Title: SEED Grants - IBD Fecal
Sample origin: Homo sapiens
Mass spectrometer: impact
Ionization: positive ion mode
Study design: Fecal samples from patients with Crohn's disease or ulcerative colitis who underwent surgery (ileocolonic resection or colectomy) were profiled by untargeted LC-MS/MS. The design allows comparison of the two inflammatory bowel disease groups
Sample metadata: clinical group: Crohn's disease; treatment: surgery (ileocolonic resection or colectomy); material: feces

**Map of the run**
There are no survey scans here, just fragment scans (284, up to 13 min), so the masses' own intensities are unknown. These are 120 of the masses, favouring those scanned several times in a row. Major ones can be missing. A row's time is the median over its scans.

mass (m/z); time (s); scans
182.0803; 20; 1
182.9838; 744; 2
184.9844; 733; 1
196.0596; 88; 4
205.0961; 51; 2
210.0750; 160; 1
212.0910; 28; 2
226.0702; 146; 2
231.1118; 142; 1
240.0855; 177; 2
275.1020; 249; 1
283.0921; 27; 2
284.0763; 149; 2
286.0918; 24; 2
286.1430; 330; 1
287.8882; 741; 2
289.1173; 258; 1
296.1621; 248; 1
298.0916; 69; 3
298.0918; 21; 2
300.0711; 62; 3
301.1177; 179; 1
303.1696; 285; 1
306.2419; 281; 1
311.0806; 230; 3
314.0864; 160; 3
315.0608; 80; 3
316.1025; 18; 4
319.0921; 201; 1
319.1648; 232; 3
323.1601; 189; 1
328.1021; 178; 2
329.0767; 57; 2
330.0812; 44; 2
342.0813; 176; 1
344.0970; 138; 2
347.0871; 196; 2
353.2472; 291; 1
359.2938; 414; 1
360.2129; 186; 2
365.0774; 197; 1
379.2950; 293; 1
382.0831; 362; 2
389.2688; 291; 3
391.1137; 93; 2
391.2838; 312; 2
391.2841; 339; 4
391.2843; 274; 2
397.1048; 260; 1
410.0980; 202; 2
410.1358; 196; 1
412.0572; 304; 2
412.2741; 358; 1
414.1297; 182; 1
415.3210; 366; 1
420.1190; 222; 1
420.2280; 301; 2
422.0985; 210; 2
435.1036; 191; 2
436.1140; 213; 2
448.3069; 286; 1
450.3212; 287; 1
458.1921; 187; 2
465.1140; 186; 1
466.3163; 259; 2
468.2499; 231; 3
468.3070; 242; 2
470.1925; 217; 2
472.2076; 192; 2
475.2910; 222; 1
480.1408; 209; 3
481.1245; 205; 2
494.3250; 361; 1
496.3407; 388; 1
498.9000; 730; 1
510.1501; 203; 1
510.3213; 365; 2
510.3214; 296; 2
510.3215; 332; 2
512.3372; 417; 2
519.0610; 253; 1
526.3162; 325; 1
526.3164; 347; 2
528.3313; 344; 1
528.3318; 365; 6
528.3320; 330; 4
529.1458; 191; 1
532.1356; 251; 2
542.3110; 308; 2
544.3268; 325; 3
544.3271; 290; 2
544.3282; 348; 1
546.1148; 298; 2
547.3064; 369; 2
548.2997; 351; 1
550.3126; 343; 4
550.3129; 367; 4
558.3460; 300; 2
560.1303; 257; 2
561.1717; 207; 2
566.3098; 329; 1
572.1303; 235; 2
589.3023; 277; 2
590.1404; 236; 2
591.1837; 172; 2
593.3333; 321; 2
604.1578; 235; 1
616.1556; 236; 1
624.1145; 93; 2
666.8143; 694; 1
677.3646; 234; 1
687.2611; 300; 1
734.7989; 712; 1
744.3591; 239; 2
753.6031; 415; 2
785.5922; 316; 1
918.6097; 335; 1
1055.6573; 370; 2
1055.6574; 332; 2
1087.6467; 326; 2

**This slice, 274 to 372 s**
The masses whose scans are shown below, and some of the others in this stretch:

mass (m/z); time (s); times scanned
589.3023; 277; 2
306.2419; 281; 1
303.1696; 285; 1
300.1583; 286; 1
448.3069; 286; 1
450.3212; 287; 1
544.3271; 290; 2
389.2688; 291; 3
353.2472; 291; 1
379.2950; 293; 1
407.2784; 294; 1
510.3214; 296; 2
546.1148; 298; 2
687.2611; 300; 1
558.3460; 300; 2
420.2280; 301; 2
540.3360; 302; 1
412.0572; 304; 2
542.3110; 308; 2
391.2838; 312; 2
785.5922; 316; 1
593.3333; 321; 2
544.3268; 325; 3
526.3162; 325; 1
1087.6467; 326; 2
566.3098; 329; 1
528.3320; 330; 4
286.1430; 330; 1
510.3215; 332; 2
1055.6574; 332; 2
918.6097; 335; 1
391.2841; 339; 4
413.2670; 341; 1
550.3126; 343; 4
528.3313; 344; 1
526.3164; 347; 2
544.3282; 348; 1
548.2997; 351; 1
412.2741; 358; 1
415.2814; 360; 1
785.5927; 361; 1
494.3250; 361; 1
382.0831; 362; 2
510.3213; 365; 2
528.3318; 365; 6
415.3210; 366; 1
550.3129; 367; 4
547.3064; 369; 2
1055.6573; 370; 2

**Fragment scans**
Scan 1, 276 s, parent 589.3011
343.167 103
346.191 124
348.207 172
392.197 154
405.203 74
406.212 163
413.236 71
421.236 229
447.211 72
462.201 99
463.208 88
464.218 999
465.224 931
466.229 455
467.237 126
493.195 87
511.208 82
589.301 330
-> Likely formula C33H40N4O6 ([M+H]+, ion C33H41N4O6+). (p = 0.86). Likely class: Tetrapyrroles and derivatives.
Chance of each structure for C33H40N4O6 [M+H]+: CC=C1C(=CC2=NC(=Cc3[nH]c(CC4NC(=O)C(CC)=C4C)c(C)c3CCC(=O)O)C(CCC(=O)O)=C2C)NC(=O)C1C (in silico) (0.13); not listed (0.87)
Peak formulas, by exact mass: 589.301: C33H41N4O6+ (precursor); 465.224: C28H33O6+; 464.218: C31H30NO3+; 463.208: C28H31O6+; 413.236: C19H33N4O6+; 405.203: C26H29O4+; 392.197: C28H26NO+; 348.207: C24H28O2+•; 346.191: C24H26O2+•; 343.167: C24H23O2+

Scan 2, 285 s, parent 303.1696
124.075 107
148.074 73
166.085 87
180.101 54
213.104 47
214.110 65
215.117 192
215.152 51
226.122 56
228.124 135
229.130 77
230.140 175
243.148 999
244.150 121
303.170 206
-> Ion formula C17H23N2O3+; adduct and structure open.

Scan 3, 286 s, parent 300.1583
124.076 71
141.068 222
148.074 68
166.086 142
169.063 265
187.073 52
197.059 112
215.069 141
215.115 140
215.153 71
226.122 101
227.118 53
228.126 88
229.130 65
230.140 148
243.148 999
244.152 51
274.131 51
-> Tentative composition C18H22NO3+. Much of the strong signal is not assigned to this ion.

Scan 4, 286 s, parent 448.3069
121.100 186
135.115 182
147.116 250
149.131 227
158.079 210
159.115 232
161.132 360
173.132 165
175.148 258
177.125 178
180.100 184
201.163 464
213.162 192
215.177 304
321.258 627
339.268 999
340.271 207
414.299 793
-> Ion formula C26H42NO5+; adduct and structure open.

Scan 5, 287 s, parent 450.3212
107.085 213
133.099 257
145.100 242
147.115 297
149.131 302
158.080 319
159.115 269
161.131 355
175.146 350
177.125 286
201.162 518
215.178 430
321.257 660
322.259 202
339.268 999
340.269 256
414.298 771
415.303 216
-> Ion formula C26H44NO5+; adduct and structure open. (p = 1.00). Likely class: Steroids and steroid derivatives.
Peak formulas, by exact mass: 414.298: C26H40NO3+ (loss of 2 H2O); 215.178: C16H23+; 201.162: C15H21+; 175.146: C13H19+; 161.131: C12H17+; 159.115: C12H15+; 158.080: C7H12NO3+; 149.131: C11H17+; 147.115: C11H15+; 145.100: C11H13+; 133.099: C10H13+; 107.085: C8H11+

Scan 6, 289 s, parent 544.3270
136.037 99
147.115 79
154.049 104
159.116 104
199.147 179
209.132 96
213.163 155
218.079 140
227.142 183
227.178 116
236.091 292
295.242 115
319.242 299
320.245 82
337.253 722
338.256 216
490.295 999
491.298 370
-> Likely formula C31H45NO7 ([M+H]+, ion C31H46NO7+).

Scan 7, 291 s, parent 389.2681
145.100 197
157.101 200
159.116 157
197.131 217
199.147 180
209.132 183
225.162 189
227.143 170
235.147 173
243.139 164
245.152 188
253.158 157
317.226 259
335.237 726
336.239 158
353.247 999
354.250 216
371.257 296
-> Ion formula C24H37O4+; adduct and structure open. This scan alone may not settle the call.

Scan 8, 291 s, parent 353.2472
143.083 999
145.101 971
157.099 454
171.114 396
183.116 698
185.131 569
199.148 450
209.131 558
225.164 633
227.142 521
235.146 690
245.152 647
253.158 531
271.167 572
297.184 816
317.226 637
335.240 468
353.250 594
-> Small ions: 157.099 C12H13+.

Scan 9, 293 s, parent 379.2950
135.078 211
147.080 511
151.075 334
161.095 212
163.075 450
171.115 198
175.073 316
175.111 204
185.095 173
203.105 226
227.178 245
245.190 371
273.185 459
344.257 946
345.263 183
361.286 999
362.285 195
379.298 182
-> Likely formula C22H38N2O3 ([M+H]+, ion C22H39N2O3+). (p = 0.87).
Peak formulas, by exact mass: 344.257: C22H34NO2+ (loss of H2O + NH3); 203.105: C13H15O2+; 185.095: C13H13O+; 175.111: C12H15O+; 171.115: C13H15+; 163.075: C10H11O2+; 161.095: C11H13O+; 151.075: C9H11O2+; 147.080: C10H11O+

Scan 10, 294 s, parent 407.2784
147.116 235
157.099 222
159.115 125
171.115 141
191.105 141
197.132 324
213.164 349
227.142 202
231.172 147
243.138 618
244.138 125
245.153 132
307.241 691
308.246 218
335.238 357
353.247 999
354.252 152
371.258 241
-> Tentatively 3-alpha-7-beta-12-keto, CC(CCC(=O)O)C1CCC2C3C(O)CC4CC(O)CCC4(C)C3CC(=O)C12C (C24H38O5, [M+H]+).

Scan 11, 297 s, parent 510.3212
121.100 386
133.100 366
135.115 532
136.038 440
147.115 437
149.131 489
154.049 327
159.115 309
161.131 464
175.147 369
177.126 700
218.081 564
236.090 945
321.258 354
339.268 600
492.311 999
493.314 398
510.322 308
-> Tentative composition C31H44NO5+. (p = 0.70).
Chance of each structure for C31H45NO6 [M+H-H2O]+: CC(CCC(=O)Nc1ccc(O)c(C(=O)O)c1)C1CCC2C3CCC4CC(O)CCC4(C)C3CC(O)C12C (in silico) (0.20); not listed (0.80)
Peak formulas, by exact mass: 510.322: C31H44NO5+ (precursor); 236.090: C12H14NO4+; 177.126: C12H17O+; 175.147: C13H19+; 161.131: C12H17+; 159.115: C12H15+; 154.049: C7H8NO3+; 149.131: C11H17+; 147.115: C11H15+; 136.038: C7H6NO2+; 135.115: C10H15+; 133.100: C10H13+; 121.100: C9H13+

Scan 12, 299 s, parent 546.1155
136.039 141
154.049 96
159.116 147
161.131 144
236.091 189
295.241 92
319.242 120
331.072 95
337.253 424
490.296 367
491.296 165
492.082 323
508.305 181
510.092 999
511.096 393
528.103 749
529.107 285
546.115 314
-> Likely formula C27H19N3O10 ([M+H]+, ion C27H20N3O10+).

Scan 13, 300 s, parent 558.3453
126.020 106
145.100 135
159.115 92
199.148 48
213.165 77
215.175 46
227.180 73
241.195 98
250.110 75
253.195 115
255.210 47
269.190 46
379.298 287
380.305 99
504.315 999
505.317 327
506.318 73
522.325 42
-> Likely formula C29H51NO7S ([M+H]+, ion C29H52NO7S+).

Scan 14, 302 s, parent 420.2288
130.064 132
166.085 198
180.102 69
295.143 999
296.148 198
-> Tentative composition C25H30N3O3+. (p = 0.61).
Peak formulas, by exact mass: 295.143: C18H19N2O2+; 166.085: C9H12NO2+; 130.064: C9H8N+

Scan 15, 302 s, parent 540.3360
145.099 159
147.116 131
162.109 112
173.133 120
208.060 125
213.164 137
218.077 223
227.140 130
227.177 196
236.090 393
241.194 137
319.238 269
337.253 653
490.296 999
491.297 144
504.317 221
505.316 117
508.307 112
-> Tentative composition C29H50NO6S+. (p = 0.70). Likely class: Steroids and steroid derivatives.
Peak formulas, by exact mass: 508.307: C28H46NO5S+ (loss of CH4O); 505.316: C29H47NO4S+•; 490.296: C28H44NO4S+; 337.253: C21H37OS+; 241.194: C18H25+; 236.090: C12H14NO4+; 227.177: C17H23+; 227.140: C16H19O+; 213.164: C13H25S+; 147.116: C11H15+; 145.099: C11H13+

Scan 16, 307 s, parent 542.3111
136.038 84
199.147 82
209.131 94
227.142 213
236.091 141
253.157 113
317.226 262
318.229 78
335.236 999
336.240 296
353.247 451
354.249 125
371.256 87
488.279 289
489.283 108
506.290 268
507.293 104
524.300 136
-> Level 3: related to the [M+H]+ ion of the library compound, CC(CCC(=O)NCCS(=O)(=O)O)C1CCC2C3C(O)CC4CC(=O)CCC4(C)C3CC(O)C12C, with +C2H4 (+28.0313 Da). (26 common, 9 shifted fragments) Ion C28H48NO7S+, neutral C28H47NO7S. The scaffold is a hypothesis.
Peak formulas, by exact mass: 506.290: C28H44NO5S+ (loss of 2 H2O); 488.279: C28H42NO4S+ (loss of 3 H2O); 353.247: C21H37O2S+; 335.236: C21H35OS+; 317.226: C21H33S+; 253.157: C18H21O+; 236.091: C12H14NO4+; 227.142: C16H19O+; 209.131: C16H17+; 199.147: C15H19+

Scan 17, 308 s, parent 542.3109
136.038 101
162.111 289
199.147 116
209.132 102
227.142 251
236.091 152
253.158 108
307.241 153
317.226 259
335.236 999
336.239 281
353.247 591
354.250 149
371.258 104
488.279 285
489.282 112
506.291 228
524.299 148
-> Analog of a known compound (CC(CCC(=O)NCCS(=O)(=O)O)C1CCC2C3C(O)CC4CC(=O)CCC4(C)C3CC(O)C12C); mass difference +28.0313, +C2H4. (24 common, 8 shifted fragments) Formula C28H47NO7S, [M+H]+. Treat the relationship as a lead only.
Peak formulas, by exact mass: 506.291: C28H44NO5S+ (loss of 2 H2O); 488.279: C28H42NO4S+ (loss of 3 H2O); 353.247: C21H37O2S+; 335.236: C21H35OS+; 317.226: C21H33S+; 236.091: C12H14NO4+; 209.132: C16H17+; 199.147: C15H19+

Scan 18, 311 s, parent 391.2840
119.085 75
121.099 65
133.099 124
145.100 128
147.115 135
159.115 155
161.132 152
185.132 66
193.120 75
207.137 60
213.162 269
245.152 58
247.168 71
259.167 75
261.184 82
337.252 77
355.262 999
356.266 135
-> Neutral formula C24H40O5 ([M+H-H2O]+); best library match cholic acid, SMILES CC(CCC(=O)O)C1CCC2C3C(O)CC4CC(O)CCC4(C)C3CC(O)C12C. Alternative with the same formula: CC(CCC(=O)O)C1CCC2(O)C3C(O)CC4CC(O)CCC4(C)C3CCC12C. Class: Lipids and lipid-like molecules / Steroids and steroid derivatives.
Peak formulas, by exact mass: 261.184: C17H25O2+; 259.167: C17H23O2+; 247.168: C16H23O2+; 245.152: C16H21O2+; 213.162: C16H21+; 207.137: C13H19O2+; 193.120: C12H17O2+; 159.115: C12H15+; 147.115: C11H15+; 145.100: C11H13+; 133.099: C10H13+; 121.099: C9H13+; 119.085: C9H11+

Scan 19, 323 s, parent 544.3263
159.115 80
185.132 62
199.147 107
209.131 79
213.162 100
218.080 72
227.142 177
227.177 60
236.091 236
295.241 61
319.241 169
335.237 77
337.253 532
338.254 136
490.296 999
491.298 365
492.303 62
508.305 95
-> Ion formula C31H46NO7+; adduct and structure open.

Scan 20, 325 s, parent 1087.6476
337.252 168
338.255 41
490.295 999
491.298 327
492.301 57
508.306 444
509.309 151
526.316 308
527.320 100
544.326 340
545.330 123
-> Ion formula C62H91N2O14+; adduct and structure open. (p = 0.92). Likely class: Steroids and steroid derivatives.
Peak formulas, by exact mass: 508.306: C24H46NO10+; 490.295: C24H44NO9+

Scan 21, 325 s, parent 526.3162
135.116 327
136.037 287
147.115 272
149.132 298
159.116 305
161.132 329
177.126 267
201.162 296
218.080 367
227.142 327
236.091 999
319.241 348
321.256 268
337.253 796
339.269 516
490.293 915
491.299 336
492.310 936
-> Ion formula C31H44NO6+; adduct and structure open. This ion alone may not settle the call. (p = 0.96).
Peak formulas, by exact mass: 490.293: C31H40NO4+ (loss of 2 H2O); 321.256: C24H33+; 236.091: C12H14NO4+; 227.142: C16H19O+; 218.080: C12H12NO3+; 201.162: C15H21+; 177.126: C12H17O+; 161.132: C12H17+; 159.116: C12H15+; 149.132: C11H17+; 147.115: C11H15+; 136.037: C7H6NO2+; 135.116: C10H15+

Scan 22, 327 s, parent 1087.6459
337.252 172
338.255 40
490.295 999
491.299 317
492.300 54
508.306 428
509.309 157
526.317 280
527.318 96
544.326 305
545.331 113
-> Ion formula C62H91N2O14+; adduct and structure open. (p = 0.92). Likely class: Steroids and steroid derivatives.
Chance of each structure for C31H45NO7 [2M+H]+: CC(CCC(=O)Nc1ccc(O)c(C(=O)O)c1)C1CCC2C3C(O)CC4CC(O)CCC4(C)C3CC(O)C12C (in silico) (0.18); not listed (0.82)
Peak formulas, by exact mass: 508.306: C24H46NO10+; 490.295: C24H44NO9+; 337.252: C24H33O+

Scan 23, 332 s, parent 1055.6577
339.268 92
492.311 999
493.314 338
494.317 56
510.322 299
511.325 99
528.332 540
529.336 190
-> Ion formula C62H91N2O12+; adduct and structure open. (p = 0.92).
Peak formulas, by exact mass: 510.322: C24H48NO10+; 492.311: C24H46NO9+

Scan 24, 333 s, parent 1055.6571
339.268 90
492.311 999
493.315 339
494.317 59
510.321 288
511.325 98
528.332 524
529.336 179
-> Ion formula C62H91N2O12+; adduct and structure open. (p = 0.92).
Peak formulas, by exact mass: 510.321: C24H48NO10+; 492.311: C24H46NO9+

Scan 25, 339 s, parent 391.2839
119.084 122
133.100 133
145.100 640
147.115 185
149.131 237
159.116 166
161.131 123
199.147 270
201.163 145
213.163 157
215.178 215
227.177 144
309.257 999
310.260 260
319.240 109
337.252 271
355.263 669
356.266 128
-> Neutral formula C24H38O4 ([M+H]+); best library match 12-Ketolithocholic acid, SMILES CC(CCC(=O)O)C1CCC2C3CCC4CC(O)CCC4(C)C3CC(=O)C12C. (Lipids and lipid-like molecules > Steroids and steroid derivatives).
Peak formulas, by exact mass: 319.240: C24H31+; 309.257: C23H33+; 227.177: C17H23+; 215.178: C16H23+; 213.163: C16H21+; 201.163: C15H21+; 199.147: C15H19+; 161.131: C12H17+; 159.116: C12H15+; 149.131: C11H17+; 147.115: C11H15+; 145.100: C11H13+; 133.100: C10H13+; 119.084: C9H11+

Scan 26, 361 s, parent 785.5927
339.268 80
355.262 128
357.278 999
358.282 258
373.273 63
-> Ion formula C48H81O8+; adduct and structure open.

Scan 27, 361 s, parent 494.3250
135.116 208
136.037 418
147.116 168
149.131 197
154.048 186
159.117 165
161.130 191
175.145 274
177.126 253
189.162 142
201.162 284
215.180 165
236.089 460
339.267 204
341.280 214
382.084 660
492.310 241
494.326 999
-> Small ions: 149.131 C11H17+, 147.116 C11H15+, 135.116 C10H15+.

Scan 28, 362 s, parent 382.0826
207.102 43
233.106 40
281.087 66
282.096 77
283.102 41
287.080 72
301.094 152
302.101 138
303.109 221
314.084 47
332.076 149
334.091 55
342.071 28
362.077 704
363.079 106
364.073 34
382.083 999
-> C17H14F3N3O2S, seen as [M+H]+. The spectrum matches celecoxib, Cc1ccc(-c2cc(C(F)(F)F)nn2-c2ccc(S(N)(=O)=O)cc2)cc1 (MSI level 2). (Organoheterocyclic compounds / Azoles).
Peak formulas, by exact mass: 382.083: C17H15F3N3O2S+ (precursor); 303.109: C17H14F3N2+ (loss of HNO2S); 302.101: C17H13F3N2+•; 282.096: C14H13F3N2O+•

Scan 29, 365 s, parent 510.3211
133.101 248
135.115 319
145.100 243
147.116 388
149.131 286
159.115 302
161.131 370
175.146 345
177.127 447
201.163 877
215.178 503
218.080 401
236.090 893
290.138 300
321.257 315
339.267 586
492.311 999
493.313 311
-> Tentative composition C31H44NO5+. (p = 0.70).
Peak formulas, by exact mass: 321.257: C24H33+; 236.090: C12H14NO4+; 218.080: C12H12NO3+; 215.178: C16H23+; 177.127: C12H17O+; 175.146: C13H19+; 161.131: C12H17+; 159.115: C12H15+; 149.131: C11H17+; 147.116: C11H15+; 145.100: C11H13+; 135.115: C10H15+; 133.101: C10H13+

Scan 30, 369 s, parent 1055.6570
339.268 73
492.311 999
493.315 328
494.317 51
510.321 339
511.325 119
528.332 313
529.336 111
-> Ion formula C62H91N2O12+; adduct and structure open. (p = 0.92).
Peak formulas, by exact mass: 510.321: C24H48NO10+; 492.311: C24H46NO9+

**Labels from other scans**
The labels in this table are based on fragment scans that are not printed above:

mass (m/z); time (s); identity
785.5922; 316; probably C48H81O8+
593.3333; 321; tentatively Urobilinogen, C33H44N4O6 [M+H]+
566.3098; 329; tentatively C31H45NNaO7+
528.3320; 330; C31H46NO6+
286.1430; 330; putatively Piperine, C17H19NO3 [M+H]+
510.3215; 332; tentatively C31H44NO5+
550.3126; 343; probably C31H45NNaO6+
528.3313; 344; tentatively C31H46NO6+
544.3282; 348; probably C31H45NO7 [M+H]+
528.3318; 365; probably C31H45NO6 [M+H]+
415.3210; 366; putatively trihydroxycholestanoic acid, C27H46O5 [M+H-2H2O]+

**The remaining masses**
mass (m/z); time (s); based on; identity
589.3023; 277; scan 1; probably C33H40N4O6 [M+H]+
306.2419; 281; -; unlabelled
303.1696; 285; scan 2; probably C17H23N2O3+
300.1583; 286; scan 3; tentatively C18H22NO3+ (the spectrum may be mixed)
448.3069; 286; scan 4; probably C26H42NO5+
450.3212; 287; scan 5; C26H44NO5+
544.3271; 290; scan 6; probably C31H45NO7 [M+H]+
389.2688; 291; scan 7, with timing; probably [M+H-H2O]+ of the molecule that gives 407.2784 (tentatively 3-alpha-7-beta-12-keto)
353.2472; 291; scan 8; unlabelled
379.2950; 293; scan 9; probably C22H38N2O3 [M+H]+
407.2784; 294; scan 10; tentatively 3-alpha-7-beta-12-keto, C24H38O5 [M+H]+
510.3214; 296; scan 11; tentatively C31H44NO5+
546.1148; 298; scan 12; probably C27H19N3O10 [M+H]+
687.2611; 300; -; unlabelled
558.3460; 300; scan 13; probably C29H51NO7S [M+H]+
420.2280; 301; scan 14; tentatively C25H30N3O3+
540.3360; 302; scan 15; tentatively C29H50NO6S+
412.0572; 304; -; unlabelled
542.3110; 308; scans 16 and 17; probably C28H47NO7S [M+H]+
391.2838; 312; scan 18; putatively cholic acid or an isomer, C24H40O5 [M+H-H2O]+
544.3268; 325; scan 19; probably C31H46NO7+
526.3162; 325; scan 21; probably C31H44NO6+
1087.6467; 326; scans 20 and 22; C62H91N2O14+
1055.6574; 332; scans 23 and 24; C62H91N2O12+
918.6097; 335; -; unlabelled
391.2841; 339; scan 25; putatively 12-Ketolithocholic acid, C24H38O4 [M+H]+
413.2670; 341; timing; probably [M+Na]+ of the molecule that gives 391.2841 (putatively 12-Ketolithocholic acid)
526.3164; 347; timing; probably [M+H-H2O]+ of the molecule that gives 544.3282 (C31H45NO7)
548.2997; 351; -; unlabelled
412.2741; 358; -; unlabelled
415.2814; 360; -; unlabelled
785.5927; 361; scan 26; probably C48H81O8+
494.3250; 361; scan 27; unlabelled
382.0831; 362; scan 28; putatively celecoxib, C17H14F3N3O2S [M+H]+
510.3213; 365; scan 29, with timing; probably [M+H-H2O]+ of the molecule that gives 528.3318 (C31H45NO6)
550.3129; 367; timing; probably [M+Na]+ of the molecule that gives 528.3318 (C31H45NO6)
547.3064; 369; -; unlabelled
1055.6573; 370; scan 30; C62H91N2O12+

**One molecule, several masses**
- At 294 s, 2 masses probably come from one molecule, tentatively 3-alpha-7-beta-12-keto (C24H38O5): 407.2784 [M+H]+ and 389.2688 [M+H-H2O]+.
- At 339 s, 2 masses probably come from one molecule, putatively 12-Ketolithocholic acid (C24H38O4): 391.2841 [M+H]+ and 413.2670 [M+Na]+.
- At 348 s, 2 masses probably come from one molecule, C31H45NO7: 544.3282 [M+H]+ and 526.3164 [M+H-H2O]+.
- At 365 s, 3 masses probably come from one molecule, C31H45NO6: 528.3318 [M+H]+, 550.3129 [M+Na]+ and 510.3213 [M+H-H2O]+.